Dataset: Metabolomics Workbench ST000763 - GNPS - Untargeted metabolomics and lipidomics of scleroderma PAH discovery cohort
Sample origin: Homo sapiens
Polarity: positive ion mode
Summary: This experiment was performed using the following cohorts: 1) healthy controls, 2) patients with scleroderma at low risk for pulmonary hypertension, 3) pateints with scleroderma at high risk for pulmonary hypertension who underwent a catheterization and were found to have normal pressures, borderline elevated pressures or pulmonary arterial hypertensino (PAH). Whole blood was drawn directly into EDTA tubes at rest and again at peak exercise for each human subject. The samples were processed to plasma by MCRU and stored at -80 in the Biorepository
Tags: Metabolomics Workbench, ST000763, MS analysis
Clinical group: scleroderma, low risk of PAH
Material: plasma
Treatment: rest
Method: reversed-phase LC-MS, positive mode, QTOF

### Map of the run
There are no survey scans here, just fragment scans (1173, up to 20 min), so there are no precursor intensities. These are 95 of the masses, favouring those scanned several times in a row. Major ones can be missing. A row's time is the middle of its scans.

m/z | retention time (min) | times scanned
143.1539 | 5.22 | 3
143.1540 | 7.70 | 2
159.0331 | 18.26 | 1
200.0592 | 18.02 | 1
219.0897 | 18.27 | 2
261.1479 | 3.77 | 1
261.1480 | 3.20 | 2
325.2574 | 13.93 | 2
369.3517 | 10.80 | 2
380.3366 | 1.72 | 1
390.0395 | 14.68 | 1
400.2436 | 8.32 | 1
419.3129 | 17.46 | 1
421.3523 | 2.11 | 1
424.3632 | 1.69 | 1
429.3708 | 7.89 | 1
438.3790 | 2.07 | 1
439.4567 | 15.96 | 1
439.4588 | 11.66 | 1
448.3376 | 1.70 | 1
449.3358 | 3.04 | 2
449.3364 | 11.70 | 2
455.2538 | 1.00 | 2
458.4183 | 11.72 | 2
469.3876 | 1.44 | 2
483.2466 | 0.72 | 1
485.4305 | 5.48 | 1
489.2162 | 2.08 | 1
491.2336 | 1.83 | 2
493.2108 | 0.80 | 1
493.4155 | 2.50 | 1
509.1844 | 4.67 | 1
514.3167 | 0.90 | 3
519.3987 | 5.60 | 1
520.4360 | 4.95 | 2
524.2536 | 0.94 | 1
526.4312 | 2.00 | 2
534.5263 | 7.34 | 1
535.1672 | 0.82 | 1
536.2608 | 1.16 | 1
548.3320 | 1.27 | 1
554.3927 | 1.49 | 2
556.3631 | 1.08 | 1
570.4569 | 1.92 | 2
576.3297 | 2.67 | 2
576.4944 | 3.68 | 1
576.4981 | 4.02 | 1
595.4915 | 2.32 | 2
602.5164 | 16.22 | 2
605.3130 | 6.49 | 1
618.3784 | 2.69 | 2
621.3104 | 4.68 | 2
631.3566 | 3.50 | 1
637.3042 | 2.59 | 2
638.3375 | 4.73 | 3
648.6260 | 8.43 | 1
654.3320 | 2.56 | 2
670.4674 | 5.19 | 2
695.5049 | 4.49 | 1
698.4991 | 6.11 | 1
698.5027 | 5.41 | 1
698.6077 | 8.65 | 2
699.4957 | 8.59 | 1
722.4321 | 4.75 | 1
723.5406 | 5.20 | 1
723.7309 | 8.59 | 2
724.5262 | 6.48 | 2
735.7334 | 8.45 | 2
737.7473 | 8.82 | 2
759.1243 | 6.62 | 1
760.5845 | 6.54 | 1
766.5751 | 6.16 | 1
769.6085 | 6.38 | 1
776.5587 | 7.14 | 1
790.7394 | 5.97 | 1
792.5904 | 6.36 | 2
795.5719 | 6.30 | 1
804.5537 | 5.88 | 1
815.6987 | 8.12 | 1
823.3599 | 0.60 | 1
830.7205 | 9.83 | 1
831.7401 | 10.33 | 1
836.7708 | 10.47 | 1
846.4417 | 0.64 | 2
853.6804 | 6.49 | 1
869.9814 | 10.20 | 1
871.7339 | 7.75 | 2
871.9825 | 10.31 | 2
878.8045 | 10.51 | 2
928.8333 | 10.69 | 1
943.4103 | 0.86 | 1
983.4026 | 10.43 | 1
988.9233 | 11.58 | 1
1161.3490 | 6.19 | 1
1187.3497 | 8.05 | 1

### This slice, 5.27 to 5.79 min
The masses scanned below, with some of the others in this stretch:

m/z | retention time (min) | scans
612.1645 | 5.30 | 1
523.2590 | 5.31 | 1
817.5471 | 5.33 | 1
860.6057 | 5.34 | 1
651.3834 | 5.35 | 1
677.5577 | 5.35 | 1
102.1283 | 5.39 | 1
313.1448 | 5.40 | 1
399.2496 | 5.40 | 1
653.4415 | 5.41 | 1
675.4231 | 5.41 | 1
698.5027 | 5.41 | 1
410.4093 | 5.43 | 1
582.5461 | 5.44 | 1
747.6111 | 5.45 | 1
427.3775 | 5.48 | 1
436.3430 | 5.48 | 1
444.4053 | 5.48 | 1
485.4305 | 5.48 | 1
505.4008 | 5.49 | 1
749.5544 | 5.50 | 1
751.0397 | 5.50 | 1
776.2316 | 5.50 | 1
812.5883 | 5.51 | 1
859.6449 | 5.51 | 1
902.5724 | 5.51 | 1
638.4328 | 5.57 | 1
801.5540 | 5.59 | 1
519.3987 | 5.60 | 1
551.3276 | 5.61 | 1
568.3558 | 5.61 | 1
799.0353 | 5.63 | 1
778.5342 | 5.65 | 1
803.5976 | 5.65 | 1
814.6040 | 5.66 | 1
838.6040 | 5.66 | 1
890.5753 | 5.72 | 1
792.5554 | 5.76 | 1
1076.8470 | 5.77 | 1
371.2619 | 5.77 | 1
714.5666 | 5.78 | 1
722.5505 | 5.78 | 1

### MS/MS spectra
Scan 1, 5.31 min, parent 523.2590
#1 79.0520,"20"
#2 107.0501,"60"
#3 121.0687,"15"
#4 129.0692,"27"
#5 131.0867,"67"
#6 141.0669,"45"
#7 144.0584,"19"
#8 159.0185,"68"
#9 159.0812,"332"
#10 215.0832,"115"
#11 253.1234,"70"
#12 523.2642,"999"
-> Fragments with one fitting formula: 131.0867 C10H11+, 107.0501 C7H7O+. Ranked ion formulas (unconfirmed): C33H35N2O4+, score 0.12. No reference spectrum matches.

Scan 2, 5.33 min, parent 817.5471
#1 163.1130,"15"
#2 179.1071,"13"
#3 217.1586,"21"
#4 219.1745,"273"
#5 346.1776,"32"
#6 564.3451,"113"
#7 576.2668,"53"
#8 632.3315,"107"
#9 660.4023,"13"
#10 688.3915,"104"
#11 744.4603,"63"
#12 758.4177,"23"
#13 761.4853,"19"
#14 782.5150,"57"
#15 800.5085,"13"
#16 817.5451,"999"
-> C48H73N4O7+; most likely C48H69N3O7 as [M+NH4]+. No structure assigned. Class: Benzene and substituted derivatives.
Peak assignments: 163.1130 C11H15O+ | 179.1071 C11H15O2+ | 217.1586 C15H21O+ | 219.1745 C15H23O+ | 346.1776 C18H24N3O4+ | 564.3451 C33H46N3O5+ | 632.3315 C36H46N3O7+ (C12H27N lost) | 660.4023 C39H54N3O6+ (C9H19NO lost) | 744.4603 C44H62N3O7+ (C4H11N lost) | 761.4853 C44H65N4O7+ (C4H8 lost) | 782.5150 C48H68N3O6+ (H2O + NH3 lost) | 817.5451 C48H73N4O7+ precursor
Chance of each structure for C48H69N3O7 [M+NH4]+: CC(C)(C)c1cc(Cn2c(=O)n(Cc3cc(C(C)(C)C)c(O)c(C(C)(C)C)c3)c(=O)n(C(O)c3cc(C(C)(C)C)c(O)c(C(C)(C)C)c3)c2=O)cc(C(C)(C)C)c1O (in silico), p=0.12 | CC(C)(C)c1cc(Cn2c(=O)n(Cc3cc(C(C)(C)C)c(O)c(C(C)(C)C)c3)c(=O)n(Cc3cc(C(C)(C)C)c(O)c(C(C)(C)CO)c3)c2=O)cc(C(C)(C)C)c1O (in silico), p=0.04 | none of these, p=0.84

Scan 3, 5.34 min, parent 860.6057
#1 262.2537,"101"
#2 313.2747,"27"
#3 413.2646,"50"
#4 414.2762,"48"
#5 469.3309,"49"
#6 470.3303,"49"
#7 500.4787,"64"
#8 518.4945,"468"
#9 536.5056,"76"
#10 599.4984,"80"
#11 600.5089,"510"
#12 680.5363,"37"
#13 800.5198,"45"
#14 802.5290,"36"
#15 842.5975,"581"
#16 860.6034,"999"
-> Neutral losses: H2O to 842.5975, C12H20O10 to 536.5056. No confident formula. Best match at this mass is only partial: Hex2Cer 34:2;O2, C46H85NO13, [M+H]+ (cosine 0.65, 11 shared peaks).

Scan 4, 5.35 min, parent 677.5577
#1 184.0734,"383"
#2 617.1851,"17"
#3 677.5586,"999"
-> [M+H]+ of SM 32:0;O2, C37H77N2O6P (rule-based lipid annotation).
Peak assignments: 184.0734 C5H15NO4P+ | 677.5586 C37H78N2O6P+ precursor

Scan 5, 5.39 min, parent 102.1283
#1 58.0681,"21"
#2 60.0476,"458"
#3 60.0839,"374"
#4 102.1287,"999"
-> Tentative composition C6H16N+.

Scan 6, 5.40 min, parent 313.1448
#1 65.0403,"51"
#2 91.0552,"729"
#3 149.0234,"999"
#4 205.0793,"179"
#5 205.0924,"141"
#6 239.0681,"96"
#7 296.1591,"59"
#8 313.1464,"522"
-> Likely Benzyl butyl phthalate, CCCCOC(=O)c1ccccc1C(=O)OCc1ccccc1 or a close isomer (C19H20O4, [M+H]+). A better scan would help confirm this.
Peak assignments: 91.0552 C7H7+ | 149.0234 C8H5O3+ (C11H16O lost) | 313.1464 C19H21O4+ precursor

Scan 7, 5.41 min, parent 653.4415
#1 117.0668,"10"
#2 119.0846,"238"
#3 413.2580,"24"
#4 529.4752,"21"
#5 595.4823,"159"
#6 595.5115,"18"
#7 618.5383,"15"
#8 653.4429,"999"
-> Tentative composition C40H61O7+. This ion alone may not settle the call.
Peak assignments: 119.0846 C9H11+ | 653.4429 C40H61O7+ precursor

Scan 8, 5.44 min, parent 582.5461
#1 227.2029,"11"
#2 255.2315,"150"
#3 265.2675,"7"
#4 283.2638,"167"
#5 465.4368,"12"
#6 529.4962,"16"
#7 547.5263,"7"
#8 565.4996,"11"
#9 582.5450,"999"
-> Tentative composition C36H72NO4+. A better scan would help confirm this.
Peak assignments: 255.2315 C16H31O2+ | 283.2638 C18H35O2+ | 529.4962 C36H65O2+ (2 H2O + NH3 lost) | 582.5450 C36H72NO4+ precursor

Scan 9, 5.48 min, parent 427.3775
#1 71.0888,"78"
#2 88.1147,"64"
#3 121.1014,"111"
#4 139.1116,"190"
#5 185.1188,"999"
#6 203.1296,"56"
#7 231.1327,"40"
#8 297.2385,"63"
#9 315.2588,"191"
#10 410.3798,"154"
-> Ranked ion formulas (unconfirmed): C26H51O4+, score 0.64. The first would be C26H50O4 as [M+H]+. Assuming C26H51O4+: fragment formulas: 203.1296 C10H19O4+, 185.1188 C10H17O3+, 139.1116 C9H15O+, 121.1014 C9H13+. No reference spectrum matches.

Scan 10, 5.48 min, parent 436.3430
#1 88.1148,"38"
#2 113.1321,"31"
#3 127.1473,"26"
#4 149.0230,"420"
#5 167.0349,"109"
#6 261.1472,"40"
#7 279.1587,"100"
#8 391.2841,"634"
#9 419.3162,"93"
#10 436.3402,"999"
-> C26H46NO4+; most likely C26H42O4 as [M+NH4]+. No structure assigned. Class: Benzene and substituted derivatives.
Peak assignments: 113.1321 C8H17+ | 127.1473 C9H19+ | 149.0230 C8H5O3+ | 167.0349 C8H7O4+ | 279.1587 C16H23O4+ (C10H23N lost) | 391.2841 C24H39O4+ (C2H7N lost) | 419.3162 C26H43O4+ (NH3 lost) | 436.3402 C26H46NO4+ precursor

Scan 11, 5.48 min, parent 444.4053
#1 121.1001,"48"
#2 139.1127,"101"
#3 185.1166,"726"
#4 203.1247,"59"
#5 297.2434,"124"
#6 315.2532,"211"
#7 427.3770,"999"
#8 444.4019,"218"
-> C26H54NO4+; most likely C26H50O4 as [M+NH4]+. No structure assigned. Class: Fatty Acyls.
Peak assignments: 139.1127 C9H15O+ | 185.1166 C10H17O3+ | 315.2532 C18H35O4+ (C8H19N lost) | 427.3770 C26H51O4+ (NH3 lost) | 444.4019 C26H54NO4+ precursor

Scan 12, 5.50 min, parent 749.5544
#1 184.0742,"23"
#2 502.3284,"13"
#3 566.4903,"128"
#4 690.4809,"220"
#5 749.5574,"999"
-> C41H79N2NaO6P+; most likely C41H79N2O6P as [M+Na]+. No structure assigned. Class: Sphingolipids.
Peak assignments: 690.4809 C38H70NNaO6P+ (C3H9N lost) | 749.5574 C41H79N2NaO6P+ precursor

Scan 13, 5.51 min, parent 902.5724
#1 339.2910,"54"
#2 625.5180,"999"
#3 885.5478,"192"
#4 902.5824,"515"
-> phosphatidylinositol; PI 38:5; C47H81O13P; [M+NH4]+.
Peak assignments: 339.2910 C21H39O3+ | 885.5478 C47H82O13P+ (NH3 lost) | 902.5824 C47H85NO13P+ precursor

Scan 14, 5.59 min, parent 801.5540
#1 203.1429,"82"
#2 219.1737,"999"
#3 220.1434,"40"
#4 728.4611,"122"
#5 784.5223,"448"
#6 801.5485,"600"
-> [M+NH4]+ of C48H69N3O6; best candidate, uncertain: Irganox 3114, CC(C)(C)c1cc(Cn2c(=O)n(Cc3cc(C(C)(C)C)c(O)c(C(C)(C)C)c3)c(=O)n(Cc3cc(C(C)(C)C)c(O)c(C(C)(C)C)c3)c2=O)cc(C(C)(C)C)c1O. Class: Benzene and substituted derivatives.
Peak assignments: 203.1429 C14H19O+ | 220.1434 C12H18N3O+ | 728.4611 C44H62N3O6+ (C4H11N lost) | 784.5223 C48H70N3O6+ (NH3 lost) | 801.5485 C48H73N4O6+ precursor
Chance of each structure for C48H69N3O6 [M+NH4]+: Irganox 3114, CC(C)(C)c1cc(Cn2c(=O)n(Cc3cc(C(C)(C)C)c(O)c(C(C)(C)C)c3)c(=O)n(Cc3cc(C(C)(C)C)c(O)c(C(C)(C)C)c3)c2=O)cc(C(C)(C)C)c1O, p=0.66 | none of these, p=0.34

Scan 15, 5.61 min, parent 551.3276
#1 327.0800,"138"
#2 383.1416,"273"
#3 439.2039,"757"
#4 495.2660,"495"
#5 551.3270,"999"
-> [M+H]+ of C34H47O4P; best candidate, uncertain: bis(2,4-ditert-butylphenyl) phenyl phosphate, CC(C)(C)c1ccc(OP(=O)(Oc2ccccc2)Oc2ccc(C(C)(C)C)cc2C(C)(C)C)c(C(C)(C)C)c1. Class: Organic phosphoric acids and derivatives.
Peak assignments: 327.0800 C18H16O4P+ | 383.1416 C22H24O4P+ (C12H24 lost) | 439.2039 C26H32O4P+ (C8H16 lost) | 495.2660 C30H40O4P+ (C4H8 lost) | 551.3270 C34H48O4P+ precursor
Chance of each structure for C34H47O4P [M+H]+: bis(2,4-ditert-butylphenyl) phenyl phosphate, CC(C)(C)c1ccc(OP(=O)(Oc2ccccc2)Oc2ccc(C(C)(C)C)cc2C(C)(C)C)c(C(C)(C)C)c1, p=0.55 | none of these, p=0.45

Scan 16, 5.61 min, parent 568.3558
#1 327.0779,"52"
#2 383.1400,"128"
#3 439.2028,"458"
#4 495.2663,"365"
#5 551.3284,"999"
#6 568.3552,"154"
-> Elutes with scan 15, and the two masses fit one molecule, C34H47O4P, as [M+H]+ there and [M+NH4]+ here. The ion is then C34H51NO4P+.
Peak assignments: 327.0779 C18H16O4P+ | 383.1400 C22H24O4P+ (C12H27N lost) | 439.2028 C26H32O4P+ (C8H19N lost) | 495.2663 C30H40O4P+ (C4H11N lost) | 551.3284 C34H48O4P+ (NH3 lost) | 568.3552 C34H51NO4P+ precursor
Chance of each structure for C34H47O4P [M+NH4]+: bis(2,4-ditert-butylphenyl) phenyl phosphate, CC(C)(C)c1ccc(OP(=O)(Oc2ccccc2)Oc2ccc(C(C)(C)C)cc2C(C)(C)C)c(C(C)(C)C)c1, p=0.22 | CC(C)(C)c1ccc(OP(=O)(Oc2ccc(C(C)(C)C)cc2)Oc2ccc(C(C)(C)C)cc2C(C)(C)C)cc1 (in silico), p=0.12 | none of these, p=0.66

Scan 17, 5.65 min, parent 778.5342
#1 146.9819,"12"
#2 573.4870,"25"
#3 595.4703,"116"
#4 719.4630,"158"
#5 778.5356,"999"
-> Tentative composition C42H78NNaO8P+.
Peak assignments: 146.9819 C2H5NaO4P+ | 719.4630 C39H69NaO8P+ (C3H9N lost) | 778.5356 C42H78NNaO8P+ precursor

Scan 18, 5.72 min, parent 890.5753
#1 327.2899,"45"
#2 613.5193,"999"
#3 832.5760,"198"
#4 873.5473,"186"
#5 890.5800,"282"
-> [M+NH4]+ of PI 37:4, C46H81O13P (rule-based lipid annotation).
Peak assignments: 327.2899 C20H39O3+ | 613.5193 C40H69O4+ | 873.5473 C46H82O13P+ (NH3 lost) | 890.5800 C46H85NO13P+ precursor

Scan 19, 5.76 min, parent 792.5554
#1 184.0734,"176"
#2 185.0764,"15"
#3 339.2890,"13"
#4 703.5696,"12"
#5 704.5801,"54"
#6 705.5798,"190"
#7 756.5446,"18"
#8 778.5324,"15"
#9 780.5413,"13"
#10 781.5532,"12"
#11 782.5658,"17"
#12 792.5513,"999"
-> Composition C45H79NO8P+; not identified further.

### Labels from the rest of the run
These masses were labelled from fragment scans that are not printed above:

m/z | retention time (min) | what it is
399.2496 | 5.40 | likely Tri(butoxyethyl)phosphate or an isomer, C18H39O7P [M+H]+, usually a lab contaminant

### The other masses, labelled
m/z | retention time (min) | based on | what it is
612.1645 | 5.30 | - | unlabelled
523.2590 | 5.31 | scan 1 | unlabelled
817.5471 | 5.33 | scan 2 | probably C48H69N3O7 [M+NH4]+
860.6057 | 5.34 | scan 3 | unlabelled
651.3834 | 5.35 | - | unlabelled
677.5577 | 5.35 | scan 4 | SM 32:0;O2, C37H77N2O6P [M+H]+
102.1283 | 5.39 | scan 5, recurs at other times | tentatively C6H16N+ (perhaps background, or a peak's tail)
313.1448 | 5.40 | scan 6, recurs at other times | likely Benzyl butyl phthalate or an isomer, C19H20O4 [M+H]+, usually a lab contaminant (perhaps background, or a peak's tail)
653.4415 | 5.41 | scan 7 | tentatively C40H61O7+
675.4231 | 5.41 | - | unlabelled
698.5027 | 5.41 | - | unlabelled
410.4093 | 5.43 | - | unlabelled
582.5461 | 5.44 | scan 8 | tentatively C36H72NO4+
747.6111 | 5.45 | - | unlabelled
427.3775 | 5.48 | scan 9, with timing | probably [M+H]+ of the molecule that gives 444.4053 (C26H50O4)
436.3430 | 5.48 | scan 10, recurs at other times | probably C26H42O4 [M+NH4]+ (perhaps background, or a peak's tail)
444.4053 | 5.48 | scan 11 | probably C26H50O4 [M+NH4]+
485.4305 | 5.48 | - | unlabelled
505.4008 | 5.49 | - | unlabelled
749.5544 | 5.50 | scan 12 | probably C41H79N2O6P [M+Na]+
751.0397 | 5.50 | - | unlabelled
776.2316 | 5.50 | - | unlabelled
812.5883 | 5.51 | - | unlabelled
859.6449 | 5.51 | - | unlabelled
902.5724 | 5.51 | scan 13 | PI 38:5, C47H81O13P [M+NH4]+
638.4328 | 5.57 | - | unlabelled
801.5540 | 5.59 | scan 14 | tentatively Irganox 3114, C48H69N3O6 [M+NH4]+, usually a lab contaminant
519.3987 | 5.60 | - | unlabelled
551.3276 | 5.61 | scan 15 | tentatively bis(2,4-ditert-butylphenyl) phenyl phosphate, C34H47O4P [M+H]+, usually a lab contaminant
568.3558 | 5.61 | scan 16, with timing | probably [M+NH4]+ of the molecule that gives 551.3276 (tentatively bis(2,4-ditert-butylphenyl) phenyl phosphate), usually a lab contaminant
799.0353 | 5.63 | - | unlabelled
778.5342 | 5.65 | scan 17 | tentatively C42H78NNaO8P+
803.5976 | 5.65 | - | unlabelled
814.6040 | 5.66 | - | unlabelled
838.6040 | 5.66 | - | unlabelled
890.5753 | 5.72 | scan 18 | PI 37:4, C46H81O13P [M+NH4]+
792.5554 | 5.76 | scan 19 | probably C45H79NO8P+
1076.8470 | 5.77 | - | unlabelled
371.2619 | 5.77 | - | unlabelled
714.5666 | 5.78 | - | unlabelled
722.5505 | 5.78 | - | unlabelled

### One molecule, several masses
- At 5.48 min, 2 masses probably come from one molecule, C26H50O4: 444.4053 [M+NH4]+ and 427.3775 [M+H]+.
- At 5.61 min, 2 masses probably come from one molecule, tentatively bis(2,4-ditert-butylphenyl) phenyl phosphate (C34H47O4P), usually a lab contaminant: 551.3276 [M+H]+ and 568.3558 [M+NH4]+.